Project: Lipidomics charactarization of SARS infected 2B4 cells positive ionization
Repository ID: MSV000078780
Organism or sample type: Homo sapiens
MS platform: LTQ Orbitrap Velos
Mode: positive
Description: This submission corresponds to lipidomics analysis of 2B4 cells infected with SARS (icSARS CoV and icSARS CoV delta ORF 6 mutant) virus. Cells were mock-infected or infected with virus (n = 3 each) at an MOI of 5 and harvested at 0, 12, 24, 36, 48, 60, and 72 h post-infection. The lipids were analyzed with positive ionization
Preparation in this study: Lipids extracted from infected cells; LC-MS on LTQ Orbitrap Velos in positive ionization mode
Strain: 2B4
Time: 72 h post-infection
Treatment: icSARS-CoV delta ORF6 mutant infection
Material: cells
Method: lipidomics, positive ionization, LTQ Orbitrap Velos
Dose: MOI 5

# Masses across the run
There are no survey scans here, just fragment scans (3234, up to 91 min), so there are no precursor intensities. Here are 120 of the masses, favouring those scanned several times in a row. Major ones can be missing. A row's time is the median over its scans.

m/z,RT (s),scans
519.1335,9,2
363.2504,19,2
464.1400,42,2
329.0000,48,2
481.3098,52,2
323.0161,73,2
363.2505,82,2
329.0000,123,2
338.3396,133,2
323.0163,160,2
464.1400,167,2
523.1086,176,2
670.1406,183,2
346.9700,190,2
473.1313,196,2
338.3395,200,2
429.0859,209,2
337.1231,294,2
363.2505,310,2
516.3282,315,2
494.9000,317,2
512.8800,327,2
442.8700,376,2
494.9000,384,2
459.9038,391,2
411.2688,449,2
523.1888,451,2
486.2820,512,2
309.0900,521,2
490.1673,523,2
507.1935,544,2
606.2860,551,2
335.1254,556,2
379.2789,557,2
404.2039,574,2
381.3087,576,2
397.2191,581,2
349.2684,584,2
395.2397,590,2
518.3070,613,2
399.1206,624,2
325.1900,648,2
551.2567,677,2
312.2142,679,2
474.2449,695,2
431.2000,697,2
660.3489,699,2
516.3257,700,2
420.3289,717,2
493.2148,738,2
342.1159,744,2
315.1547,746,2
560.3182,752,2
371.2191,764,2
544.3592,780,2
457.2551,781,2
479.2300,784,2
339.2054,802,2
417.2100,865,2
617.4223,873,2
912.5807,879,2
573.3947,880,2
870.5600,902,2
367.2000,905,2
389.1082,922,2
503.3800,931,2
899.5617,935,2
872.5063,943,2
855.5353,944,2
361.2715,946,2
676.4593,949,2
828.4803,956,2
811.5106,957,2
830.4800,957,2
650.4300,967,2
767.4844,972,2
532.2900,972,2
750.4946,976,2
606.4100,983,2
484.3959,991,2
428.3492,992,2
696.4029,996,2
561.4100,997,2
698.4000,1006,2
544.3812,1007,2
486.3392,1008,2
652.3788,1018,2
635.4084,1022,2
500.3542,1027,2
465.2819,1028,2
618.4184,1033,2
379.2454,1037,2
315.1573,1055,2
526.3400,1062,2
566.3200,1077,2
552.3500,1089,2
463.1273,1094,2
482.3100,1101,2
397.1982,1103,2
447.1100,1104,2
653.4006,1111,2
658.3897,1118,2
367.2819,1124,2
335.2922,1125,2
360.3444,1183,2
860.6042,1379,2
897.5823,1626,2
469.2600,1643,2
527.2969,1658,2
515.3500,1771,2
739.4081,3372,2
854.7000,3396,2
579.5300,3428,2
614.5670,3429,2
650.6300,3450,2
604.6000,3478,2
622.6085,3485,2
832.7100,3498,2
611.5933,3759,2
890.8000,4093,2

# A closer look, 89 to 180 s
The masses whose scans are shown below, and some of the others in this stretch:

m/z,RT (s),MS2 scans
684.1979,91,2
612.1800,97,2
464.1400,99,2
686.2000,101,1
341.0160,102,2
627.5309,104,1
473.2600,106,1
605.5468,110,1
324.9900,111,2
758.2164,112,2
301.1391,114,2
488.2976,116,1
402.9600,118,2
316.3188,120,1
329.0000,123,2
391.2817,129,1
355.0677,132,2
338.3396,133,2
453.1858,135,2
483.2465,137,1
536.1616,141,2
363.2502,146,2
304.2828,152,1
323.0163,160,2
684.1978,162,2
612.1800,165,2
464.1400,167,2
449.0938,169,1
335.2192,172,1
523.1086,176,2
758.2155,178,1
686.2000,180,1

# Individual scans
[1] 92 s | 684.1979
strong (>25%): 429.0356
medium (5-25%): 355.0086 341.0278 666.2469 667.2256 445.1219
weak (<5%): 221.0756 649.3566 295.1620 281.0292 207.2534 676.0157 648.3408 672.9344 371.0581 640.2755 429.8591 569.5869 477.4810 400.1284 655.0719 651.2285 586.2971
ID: Reads as siloxane background ion. This scan alone may not settle the call.

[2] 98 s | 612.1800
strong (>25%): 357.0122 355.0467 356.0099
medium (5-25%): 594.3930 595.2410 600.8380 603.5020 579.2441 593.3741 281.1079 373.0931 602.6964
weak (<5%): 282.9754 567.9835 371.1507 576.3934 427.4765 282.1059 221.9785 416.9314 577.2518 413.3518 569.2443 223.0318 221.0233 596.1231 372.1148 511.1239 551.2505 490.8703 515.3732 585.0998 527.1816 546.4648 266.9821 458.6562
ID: Reads as siloxane background ion. This scan alone may not settle the call.

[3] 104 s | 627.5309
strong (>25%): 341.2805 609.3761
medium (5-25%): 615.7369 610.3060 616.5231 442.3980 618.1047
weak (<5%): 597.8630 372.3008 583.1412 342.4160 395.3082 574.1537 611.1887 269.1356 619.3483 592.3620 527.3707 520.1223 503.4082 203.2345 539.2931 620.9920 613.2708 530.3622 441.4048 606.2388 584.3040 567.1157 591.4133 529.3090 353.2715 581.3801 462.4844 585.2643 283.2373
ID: Best ion formula, uncertain: C41H71O4+.

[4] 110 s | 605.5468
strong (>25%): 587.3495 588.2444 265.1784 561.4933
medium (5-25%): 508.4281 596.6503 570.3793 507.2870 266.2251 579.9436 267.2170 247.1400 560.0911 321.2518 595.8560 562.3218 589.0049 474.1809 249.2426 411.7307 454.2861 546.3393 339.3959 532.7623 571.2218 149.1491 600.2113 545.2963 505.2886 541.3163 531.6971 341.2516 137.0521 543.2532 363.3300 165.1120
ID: The ion is C39H73O4+. This scan alone may not settle the call.

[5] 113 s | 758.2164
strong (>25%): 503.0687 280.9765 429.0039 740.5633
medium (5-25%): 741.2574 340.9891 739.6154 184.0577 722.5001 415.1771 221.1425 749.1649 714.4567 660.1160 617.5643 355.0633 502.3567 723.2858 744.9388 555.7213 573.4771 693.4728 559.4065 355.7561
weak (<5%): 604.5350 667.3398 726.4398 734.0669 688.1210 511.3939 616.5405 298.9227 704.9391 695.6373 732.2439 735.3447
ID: Reads as siloxane background ion. This scan alone may not settle the call.

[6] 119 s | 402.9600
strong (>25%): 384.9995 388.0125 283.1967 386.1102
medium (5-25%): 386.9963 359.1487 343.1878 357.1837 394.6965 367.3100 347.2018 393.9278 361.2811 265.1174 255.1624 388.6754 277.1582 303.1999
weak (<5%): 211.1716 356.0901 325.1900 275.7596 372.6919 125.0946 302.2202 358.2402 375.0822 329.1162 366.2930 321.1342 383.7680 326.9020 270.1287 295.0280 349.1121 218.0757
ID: Reads as inorganic or metal-containing ion. This scan alone may not settle the call.

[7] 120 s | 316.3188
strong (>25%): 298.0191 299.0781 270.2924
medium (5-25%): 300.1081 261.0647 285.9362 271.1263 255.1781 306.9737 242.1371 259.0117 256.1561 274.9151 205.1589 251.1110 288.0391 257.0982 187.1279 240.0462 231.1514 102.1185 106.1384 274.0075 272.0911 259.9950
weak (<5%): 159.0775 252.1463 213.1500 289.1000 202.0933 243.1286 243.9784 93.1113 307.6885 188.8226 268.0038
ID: Best ion formula, uncertain: C19H42NO2+. This scan alone may not settle the call. Much of the strong signal is not assigned to this ion.

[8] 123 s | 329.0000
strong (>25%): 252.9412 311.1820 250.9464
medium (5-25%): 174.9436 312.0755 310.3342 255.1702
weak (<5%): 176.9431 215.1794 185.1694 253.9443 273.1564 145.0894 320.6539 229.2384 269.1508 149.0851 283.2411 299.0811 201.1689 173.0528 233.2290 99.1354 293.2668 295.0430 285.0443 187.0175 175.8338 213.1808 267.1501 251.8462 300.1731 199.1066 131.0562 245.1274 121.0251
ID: Reads as inorganic or metal-containing ion. This scan alone may not settle the call.

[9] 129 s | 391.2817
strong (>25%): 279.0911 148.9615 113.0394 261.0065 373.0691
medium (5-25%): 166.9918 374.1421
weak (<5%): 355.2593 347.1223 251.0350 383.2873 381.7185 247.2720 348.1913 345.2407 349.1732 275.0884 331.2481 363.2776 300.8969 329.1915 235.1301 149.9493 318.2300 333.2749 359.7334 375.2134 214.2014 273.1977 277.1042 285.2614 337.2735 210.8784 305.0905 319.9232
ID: Best ion formula, uncertain: C24H39O4+. This scan alone may not settle the call. Much of the strong signal is not assigned to this ion.

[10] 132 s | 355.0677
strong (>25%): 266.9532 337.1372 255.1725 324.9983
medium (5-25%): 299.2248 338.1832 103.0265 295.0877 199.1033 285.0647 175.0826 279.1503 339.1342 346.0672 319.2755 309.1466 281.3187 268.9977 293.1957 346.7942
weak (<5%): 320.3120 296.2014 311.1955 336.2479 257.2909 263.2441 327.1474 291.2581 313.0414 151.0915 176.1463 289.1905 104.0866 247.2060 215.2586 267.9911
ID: Reads as siloxane background ion. This scan alone may not settle the call.

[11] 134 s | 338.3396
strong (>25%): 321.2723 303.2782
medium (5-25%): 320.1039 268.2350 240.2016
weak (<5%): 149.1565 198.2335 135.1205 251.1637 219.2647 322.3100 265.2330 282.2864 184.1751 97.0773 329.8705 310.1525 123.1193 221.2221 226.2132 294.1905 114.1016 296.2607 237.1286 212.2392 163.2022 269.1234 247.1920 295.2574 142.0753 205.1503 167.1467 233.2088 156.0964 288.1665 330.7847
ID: Best ion formula, uncertain: C22H44NO+. This scan alone may not settle the call. Much of the strong signal is not assigned to this ion.

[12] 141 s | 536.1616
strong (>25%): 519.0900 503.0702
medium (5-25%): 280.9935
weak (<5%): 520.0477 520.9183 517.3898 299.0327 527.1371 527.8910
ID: Reads as siloxane background ion. This scan alone may not settle the call.

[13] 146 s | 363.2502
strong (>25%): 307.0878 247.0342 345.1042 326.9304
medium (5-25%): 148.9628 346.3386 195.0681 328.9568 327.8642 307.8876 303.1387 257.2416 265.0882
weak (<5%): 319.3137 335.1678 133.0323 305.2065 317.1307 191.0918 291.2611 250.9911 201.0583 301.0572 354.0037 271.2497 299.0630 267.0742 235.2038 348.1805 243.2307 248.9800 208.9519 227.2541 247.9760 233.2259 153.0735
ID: Best ion formula, uncertain: C22H35O4+. This scan alone may not settle the call. Much of the strong signal is not assigned to this ion.

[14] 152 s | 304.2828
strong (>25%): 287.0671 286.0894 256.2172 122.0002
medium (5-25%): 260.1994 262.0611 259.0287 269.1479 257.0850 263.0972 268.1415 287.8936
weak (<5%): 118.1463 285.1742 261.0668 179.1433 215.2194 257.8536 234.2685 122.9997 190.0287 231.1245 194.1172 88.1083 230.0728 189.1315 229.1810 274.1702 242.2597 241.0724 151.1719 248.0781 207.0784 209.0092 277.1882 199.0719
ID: Best ion formula, uncertain: C17H38NO3+. This scan alone may not settle the call. Much of the strong signal is not assigned to this ion.

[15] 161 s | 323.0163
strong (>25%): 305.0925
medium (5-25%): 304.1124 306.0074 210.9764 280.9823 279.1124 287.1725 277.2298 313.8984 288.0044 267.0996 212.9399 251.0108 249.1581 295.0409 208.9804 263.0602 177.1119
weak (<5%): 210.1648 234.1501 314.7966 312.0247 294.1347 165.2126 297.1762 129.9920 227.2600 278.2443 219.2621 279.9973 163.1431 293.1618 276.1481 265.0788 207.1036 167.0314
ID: Best ion formula, uncertain: C9H13N2O7P2+. This scan alone may not settle the call.

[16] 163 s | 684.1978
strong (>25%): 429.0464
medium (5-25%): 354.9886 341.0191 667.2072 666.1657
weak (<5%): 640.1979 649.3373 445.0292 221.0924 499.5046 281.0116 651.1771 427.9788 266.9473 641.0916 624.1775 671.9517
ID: Reads as siloxane background ion. This scan alone may not settle the call.

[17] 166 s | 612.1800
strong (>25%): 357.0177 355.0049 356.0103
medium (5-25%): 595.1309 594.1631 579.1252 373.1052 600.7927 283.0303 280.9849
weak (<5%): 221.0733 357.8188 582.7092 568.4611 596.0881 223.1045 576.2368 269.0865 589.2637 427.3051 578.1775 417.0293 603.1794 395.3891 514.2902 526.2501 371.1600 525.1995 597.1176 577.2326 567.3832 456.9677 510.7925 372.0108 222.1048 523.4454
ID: Reads as siloxane background ion. This scan alone may not settle the call.

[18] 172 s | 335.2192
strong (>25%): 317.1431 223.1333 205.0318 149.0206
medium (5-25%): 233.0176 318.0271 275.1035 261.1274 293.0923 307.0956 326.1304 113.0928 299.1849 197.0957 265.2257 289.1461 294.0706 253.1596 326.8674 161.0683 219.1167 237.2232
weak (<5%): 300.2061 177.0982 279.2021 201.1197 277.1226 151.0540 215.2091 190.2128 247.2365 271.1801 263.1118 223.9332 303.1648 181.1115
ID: Best ion formula, uncertain: C20H31O4+. Much of the strong signal is not assigned to this ion.

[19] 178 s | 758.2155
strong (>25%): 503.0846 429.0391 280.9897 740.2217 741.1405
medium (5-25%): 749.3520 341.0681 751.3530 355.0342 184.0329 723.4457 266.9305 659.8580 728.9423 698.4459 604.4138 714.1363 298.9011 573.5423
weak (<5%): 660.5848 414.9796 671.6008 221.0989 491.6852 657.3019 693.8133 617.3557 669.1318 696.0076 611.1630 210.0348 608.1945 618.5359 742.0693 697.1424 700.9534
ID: Reads as siloxane background ion. This scan alone may not settle the call.

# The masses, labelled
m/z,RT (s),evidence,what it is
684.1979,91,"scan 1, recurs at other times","probably a siloxane background ion (perhaps background, or a peak's tail)"
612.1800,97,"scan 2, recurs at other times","probably a siloxane background ion (perhaps background, or a peak's tail)"
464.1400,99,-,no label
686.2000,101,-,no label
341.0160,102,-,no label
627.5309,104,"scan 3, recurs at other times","tentatively C41H71O4+ (perhaps background, or a peak's tail)"
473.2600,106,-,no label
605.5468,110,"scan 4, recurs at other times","probably C39H73O4+ (perhaps background, or a peak's tail)"
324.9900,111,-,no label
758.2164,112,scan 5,probably a siloxane background ion
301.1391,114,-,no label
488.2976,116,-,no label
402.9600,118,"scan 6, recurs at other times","probably an inorganic or metal-containing ion (perhaps background, or a peak's tail)"
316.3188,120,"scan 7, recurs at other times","tentatively C19H42NO2+ (the spectrum may be mixed) (perhaps background, or a peak's tail)"
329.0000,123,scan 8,probably an inorganic or metal-containing ion
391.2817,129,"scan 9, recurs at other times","tentatively C24H39O4+ (the spectrum may be mixed) (perhaps background, or a peak's tail)"
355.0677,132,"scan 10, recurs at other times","probably a siloxane background ion (perhaps background, or a peak's tail)"
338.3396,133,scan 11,tentatively C22H44NO+ (the spectrum may be mixed)
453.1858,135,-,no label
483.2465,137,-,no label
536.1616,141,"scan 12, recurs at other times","probably a siloxane background ion (perhaps background, or a peak's tail)"
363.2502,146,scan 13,tentatively C22H35O4+ (the spectrum may be mixed)
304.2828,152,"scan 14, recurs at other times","tentatively C17H38NO3+ (the spectrum may be mixed) (perhaps background, or a peak's tail)"
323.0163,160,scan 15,tentatively C9H13N2O7P2+
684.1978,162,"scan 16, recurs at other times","probably a siloxane background ion (perhaps background, or a peak's tail)"
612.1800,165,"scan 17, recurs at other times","probably a siloxane background ion (perhaps background, or a peak's tail)"
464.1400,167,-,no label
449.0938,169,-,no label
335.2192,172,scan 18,tentatively C20H31O4+ (the spectrum may be mixed)
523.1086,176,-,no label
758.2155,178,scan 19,probably a siloxane background ion
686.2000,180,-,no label